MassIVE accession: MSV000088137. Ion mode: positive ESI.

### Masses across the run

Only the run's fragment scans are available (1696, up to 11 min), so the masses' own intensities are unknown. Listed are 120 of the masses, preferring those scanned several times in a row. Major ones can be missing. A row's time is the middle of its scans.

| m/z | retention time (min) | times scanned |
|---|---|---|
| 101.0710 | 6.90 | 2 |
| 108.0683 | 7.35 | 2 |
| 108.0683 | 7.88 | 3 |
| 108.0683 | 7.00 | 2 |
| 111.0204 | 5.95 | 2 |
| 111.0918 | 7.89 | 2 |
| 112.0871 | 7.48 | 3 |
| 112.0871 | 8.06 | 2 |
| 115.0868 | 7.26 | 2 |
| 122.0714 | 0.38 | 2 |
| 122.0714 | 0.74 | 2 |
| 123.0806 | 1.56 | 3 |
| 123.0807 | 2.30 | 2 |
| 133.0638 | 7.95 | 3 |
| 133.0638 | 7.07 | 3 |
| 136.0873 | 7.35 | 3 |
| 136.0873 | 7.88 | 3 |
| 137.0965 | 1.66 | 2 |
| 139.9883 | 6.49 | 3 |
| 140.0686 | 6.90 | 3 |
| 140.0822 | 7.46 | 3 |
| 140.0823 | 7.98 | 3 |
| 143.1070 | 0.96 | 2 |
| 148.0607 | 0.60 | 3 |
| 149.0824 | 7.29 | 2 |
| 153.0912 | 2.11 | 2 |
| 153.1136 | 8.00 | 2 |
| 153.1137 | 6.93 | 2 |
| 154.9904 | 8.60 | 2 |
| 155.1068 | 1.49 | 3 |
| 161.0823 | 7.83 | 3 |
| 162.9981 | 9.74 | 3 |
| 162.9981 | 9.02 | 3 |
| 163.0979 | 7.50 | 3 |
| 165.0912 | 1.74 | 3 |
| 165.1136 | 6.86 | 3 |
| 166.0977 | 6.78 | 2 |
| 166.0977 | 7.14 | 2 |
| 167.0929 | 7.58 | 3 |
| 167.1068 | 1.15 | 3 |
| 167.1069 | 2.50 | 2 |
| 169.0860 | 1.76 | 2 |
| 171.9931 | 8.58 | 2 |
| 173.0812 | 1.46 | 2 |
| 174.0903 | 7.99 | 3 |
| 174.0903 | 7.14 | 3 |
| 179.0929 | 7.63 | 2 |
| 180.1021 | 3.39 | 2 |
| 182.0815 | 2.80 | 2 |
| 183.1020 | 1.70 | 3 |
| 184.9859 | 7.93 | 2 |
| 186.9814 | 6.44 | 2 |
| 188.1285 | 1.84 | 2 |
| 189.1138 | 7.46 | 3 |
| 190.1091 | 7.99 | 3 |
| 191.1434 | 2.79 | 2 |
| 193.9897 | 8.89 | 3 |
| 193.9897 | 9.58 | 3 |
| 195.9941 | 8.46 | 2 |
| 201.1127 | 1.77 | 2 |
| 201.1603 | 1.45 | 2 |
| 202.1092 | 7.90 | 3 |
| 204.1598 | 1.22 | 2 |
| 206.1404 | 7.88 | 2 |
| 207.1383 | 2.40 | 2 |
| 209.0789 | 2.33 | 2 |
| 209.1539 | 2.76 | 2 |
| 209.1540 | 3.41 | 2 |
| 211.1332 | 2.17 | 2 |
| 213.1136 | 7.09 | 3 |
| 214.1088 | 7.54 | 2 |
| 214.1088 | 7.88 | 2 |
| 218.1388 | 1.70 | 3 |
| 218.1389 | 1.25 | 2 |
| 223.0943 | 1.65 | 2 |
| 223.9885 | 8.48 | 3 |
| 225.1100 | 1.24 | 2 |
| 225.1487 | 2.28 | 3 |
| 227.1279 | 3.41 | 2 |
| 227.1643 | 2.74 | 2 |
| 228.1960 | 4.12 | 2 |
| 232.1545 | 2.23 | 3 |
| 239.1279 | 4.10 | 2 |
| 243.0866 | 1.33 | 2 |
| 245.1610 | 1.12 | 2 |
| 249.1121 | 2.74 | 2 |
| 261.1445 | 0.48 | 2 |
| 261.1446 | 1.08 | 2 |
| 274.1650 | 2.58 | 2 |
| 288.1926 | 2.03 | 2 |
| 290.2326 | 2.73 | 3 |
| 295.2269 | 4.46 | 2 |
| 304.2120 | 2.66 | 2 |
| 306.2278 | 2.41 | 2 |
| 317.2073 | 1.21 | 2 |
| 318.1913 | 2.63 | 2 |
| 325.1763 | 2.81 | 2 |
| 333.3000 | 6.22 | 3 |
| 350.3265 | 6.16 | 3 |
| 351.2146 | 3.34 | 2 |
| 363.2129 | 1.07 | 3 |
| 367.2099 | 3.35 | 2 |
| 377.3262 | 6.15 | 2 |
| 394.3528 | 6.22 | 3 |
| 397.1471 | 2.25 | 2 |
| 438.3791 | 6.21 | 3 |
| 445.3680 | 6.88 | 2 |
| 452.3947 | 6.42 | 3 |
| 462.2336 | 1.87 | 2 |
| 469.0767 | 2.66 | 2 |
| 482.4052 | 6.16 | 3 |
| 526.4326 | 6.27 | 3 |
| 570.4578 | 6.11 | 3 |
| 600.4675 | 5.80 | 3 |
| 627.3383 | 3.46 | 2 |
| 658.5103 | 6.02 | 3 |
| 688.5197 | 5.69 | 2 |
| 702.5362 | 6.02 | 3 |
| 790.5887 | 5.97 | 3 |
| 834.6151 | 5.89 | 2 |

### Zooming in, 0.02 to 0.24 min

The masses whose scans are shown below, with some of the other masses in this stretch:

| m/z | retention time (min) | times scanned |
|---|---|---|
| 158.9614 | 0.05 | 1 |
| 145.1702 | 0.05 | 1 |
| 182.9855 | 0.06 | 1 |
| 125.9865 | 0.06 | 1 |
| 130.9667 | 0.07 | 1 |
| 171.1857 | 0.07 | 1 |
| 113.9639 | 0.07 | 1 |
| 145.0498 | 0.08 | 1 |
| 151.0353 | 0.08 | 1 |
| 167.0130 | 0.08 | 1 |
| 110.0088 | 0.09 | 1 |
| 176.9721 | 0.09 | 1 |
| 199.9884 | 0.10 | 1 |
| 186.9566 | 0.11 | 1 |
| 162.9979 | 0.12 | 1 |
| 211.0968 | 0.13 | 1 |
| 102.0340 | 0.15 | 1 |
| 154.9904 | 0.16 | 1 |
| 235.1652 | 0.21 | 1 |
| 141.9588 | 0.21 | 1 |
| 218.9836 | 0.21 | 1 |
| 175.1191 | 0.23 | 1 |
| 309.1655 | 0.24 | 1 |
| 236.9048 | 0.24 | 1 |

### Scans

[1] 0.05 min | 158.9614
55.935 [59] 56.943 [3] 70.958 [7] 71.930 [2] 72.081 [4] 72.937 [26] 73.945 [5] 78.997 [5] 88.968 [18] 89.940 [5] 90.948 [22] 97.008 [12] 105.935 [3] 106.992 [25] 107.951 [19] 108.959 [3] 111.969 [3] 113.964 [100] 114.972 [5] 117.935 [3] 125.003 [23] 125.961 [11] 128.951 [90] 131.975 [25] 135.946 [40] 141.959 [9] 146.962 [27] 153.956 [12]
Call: Likely salt cluster ion.

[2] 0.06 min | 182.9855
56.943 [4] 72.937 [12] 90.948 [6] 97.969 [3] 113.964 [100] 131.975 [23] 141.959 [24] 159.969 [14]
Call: Likely inorganic or metal-containing ion.

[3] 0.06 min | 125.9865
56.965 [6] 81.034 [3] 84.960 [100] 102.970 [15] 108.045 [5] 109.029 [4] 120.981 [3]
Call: Reads as calcium adduct ion (CaC3H4NO2+).

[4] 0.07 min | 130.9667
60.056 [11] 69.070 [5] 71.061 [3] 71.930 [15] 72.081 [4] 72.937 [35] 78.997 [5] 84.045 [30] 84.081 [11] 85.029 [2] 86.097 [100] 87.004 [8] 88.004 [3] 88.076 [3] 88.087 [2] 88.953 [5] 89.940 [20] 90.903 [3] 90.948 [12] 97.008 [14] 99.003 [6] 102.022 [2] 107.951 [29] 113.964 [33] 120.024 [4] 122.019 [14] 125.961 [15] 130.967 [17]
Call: Reads as iron adduct ion (FeC2H5NO2+).

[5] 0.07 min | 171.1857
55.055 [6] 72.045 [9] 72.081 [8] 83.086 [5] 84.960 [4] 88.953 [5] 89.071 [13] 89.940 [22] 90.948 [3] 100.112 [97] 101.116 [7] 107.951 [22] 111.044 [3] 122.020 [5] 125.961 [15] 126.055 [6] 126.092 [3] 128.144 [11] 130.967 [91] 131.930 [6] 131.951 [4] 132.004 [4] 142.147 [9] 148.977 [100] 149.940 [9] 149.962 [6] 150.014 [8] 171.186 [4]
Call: Ion formula C10H23N2+; adduct and structure open. This scan alone may not settle the call. Much of the strong signal is not assigned to this ion.

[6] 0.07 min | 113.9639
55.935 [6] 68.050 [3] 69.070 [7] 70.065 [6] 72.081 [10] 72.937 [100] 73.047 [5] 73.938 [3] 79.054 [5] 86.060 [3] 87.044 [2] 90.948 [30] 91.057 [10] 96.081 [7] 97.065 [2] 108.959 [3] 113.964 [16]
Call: Reads as iron adduct ion (FeC2H4NO+).

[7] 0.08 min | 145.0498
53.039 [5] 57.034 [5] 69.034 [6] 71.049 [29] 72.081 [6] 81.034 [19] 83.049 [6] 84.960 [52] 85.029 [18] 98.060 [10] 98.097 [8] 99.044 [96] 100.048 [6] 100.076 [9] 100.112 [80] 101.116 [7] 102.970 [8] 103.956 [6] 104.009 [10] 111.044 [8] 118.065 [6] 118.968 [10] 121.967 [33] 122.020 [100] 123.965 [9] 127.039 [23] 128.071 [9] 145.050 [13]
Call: Ion formula C6H9O4+; adduct and structure open. Much of the strong signal is not assigned to this ion.

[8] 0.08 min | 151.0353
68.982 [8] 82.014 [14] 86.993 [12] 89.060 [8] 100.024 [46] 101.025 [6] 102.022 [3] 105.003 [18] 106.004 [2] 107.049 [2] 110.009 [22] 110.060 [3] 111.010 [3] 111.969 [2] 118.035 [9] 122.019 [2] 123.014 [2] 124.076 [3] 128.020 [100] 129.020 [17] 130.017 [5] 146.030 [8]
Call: Reads as magnesium adduct ion (MgC5H7N2O2+).

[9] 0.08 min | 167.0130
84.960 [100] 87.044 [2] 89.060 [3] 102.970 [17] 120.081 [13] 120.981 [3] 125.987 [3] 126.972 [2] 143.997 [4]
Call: Likely inorganic or metal-containing ion.

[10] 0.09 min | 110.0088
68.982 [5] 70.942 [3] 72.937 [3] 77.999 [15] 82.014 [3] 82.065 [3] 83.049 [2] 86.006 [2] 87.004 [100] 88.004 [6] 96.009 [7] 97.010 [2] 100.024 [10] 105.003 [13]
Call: Reads as magnesium adduct ion (MgC3H4NO2+).

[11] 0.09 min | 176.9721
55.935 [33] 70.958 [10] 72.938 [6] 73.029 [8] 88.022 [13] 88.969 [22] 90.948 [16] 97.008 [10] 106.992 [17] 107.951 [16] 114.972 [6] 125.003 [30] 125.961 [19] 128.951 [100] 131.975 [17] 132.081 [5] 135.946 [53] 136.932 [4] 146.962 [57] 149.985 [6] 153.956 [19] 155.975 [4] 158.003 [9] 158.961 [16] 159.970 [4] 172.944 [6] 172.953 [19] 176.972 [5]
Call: Likely inorganic or metal-containing ion.

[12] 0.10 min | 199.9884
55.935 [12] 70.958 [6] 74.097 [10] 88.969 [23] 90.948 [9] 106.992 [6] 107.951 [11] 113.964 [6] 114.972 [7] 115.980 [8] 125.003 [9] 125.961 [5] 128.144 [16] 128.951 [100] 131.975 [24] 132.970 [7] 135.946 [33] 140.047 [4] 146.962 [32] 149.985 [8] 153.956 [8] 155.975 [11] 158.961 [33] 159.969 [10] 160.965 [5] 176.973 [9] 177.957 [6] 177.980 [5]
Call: Likely inorganic or metal-containing ion.

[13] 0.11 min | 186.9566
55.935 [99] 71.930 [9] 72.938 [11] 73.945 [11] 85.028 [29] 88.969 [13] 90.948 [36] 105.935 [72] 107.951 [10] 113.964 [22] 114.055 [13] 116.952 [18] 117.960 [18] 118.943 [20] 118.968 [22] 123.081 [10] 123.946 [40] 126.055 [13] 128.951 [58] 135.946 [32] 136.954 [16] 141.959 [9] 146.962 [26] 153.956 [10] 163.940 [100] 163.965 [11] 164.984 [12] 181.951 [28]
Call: Likely inorganic or metal-containing ion.

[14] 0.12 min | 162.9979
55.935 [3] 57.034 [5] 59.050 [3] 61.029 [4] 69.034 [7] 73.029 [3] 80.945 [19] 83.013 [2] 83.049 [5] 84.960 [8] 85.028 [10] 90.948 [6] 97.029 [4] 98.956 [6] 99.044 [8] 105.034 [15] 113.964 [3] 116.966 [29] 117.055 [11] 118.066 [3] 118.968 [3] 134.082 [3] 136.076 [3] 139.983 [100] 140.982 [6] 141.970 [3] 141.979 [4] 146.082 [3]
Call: Likely inorganic or metal-containing ion.

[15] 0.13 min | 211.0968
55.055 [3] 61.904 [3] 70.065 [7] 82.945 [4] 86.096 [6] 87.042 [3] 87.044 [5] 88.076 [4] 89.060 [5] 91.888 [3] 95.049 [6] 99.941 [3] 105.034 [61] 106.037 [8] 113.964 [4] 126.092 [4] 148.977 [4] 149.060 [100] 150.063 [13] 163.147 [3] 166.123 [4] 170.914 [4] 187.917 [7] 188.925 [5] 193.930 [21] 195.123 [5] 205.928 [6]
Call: Tentatively 2-(2-Hydroxyethoxy)ethyl benzoate, O=C(OCCOCCO)c1ccccc1 or a related isomer (C11H14O4, [M+H]+). Likely class: Benzene and substituted derivatives.
Annotated peaks: 149.060 = C9H9O2+ (C2H6O2 lost); 105.034 = C7H5O+; 95.049 = C6H7O+; 89.060 = C4H9O2+; 87.044 = C4H7O2+
Ranked candidates for C11H14O4 [M+H]+: 2-(2-Hydroxyethoxy)ethyl benzoate, O=C(OCCOCCO)c1ccccc1 0.45; none of these 0.55

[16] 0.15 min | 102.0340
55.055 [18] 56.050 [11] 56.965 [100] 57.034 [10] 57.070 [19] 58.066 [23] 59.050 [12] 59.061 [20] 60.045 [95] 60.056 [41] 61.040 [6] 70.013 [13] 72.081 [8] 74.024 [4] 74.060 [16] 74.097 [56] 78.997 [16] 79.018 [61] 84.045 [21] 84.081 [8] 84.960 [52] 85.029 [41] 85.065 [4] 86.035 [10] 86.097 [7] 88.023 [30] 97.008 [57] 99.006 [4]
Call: No formula scored well. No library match.

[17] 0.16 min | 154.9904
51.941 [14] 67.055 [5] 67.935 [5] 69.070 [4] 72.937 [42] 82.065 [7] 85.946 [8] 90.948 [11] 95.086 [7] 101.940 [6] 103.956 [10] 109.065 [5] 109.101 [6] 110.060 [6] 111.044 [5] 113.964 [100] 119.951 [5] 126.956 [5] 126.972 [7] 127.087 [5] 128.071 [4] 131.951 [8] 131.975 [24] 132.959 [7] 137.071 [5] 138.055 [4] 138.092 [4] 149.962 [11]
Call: Likely inorganic or metal-containing ion.

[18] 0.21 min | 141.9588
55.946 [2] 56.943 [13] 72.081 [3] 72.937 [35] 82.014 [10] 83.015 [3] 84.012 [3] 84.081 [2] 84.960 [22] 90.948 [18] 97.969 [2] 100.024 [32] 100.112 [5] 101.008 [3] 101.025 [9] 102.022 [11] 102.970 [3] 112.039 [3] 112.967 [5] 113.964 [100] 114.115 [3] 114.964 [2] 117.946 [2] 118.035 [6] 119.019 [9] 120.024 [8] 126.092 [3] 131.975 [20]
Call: Reads as iron adduct ion (FeC3H4NO2+). This scan alone may not settle the call.

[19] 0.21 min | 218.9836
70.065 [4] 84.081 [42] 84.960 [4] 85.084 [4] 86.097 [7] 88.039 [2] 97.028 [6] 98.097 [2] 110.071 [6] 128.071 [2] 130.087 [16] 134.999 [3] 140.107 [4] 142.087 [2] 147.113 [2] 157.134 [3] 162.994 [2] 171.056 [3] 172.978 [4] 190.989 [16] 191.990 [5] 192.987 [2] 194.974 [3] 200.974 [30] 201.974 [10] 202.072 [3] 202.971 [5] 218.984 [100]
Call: Ion formula probably C7H4N2NaO3S+. The call may need more than this one scan.

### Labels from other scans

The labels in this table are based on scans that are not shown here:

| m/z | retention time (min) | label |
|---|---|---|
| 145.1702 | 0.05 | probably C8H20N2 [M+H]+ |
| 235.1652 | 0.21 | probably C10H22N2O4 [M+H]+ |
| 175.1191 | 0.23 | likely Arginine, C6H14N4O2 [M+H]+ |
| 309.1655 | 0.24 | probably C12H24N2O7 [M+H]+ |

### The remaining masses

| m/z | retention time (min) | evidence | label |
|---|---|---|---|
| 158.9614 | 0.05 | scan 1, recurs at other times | probably a salt cluster ion (perhaps background, or a peak's tail) |
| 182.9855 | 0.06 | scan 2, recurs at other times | probably an inorganic or metal-containing ion (perhaps background, or a peak's tail) |
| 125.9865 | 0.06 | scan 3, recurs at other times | probably a calcium adduct ion (perhaps background, or a peak's tail) |
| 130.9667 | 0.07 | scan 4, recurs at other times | probably an iron adduct ion (perhaps background, or a peak's tail) |
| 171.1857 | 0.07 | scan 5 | probably C10H23N2+ (the spectrum may be mixed) |
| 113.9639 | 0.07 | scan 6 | probably an iron adduct ion |
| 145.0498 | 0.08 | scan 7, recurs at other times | probably C6H9O4+ (the spectrum may be mixed) (perhaps background, or a peak's tail) |
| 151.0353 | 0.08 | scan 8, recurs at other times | probably a magnesium adduct ion (perhaps background, or a peak's tail) |
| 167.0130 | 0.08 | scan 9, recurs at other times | probably an inorganic or metal-containing ion (perhaps background, or a peak's tail) |
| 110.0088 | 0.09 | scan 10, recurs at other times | probably a magnesium adduct ion (perhaps background, or a peak's tail) |
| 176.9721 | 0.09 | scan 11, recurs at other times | probably an inorganic or metal-containing ion (perhaps background, or a peak's tail) |
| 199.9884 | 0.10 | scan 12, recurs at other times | probably an inorganic or metal-containing ion (perhaps background, or a peak's tail) |
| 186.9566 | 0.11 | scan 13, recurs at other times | probably an inorganic or metal-containing ion (perhaps background, or a peak's tail) |
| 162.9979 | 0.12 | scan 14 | probably an inorganic or metal-containing ion |
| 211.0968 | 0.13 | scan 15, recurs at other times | tentatively 2-(2-Hydroxyethoxy)ethyl benzoate or an isomer, C11H14O4 [M+H]+, usually a lab contaminant (perhaps background, or a peak's tail) |
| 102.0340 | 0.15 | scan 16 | unknown |
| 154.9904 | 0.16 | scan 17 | probably an inorganic or metal-containing ion |
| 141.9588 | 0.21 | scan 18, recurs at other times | probably an iron adduct ion (perhaps background, or a peak's tail) |
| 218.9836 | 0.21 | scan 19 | tentatively C7H4N2NaO3S+ |
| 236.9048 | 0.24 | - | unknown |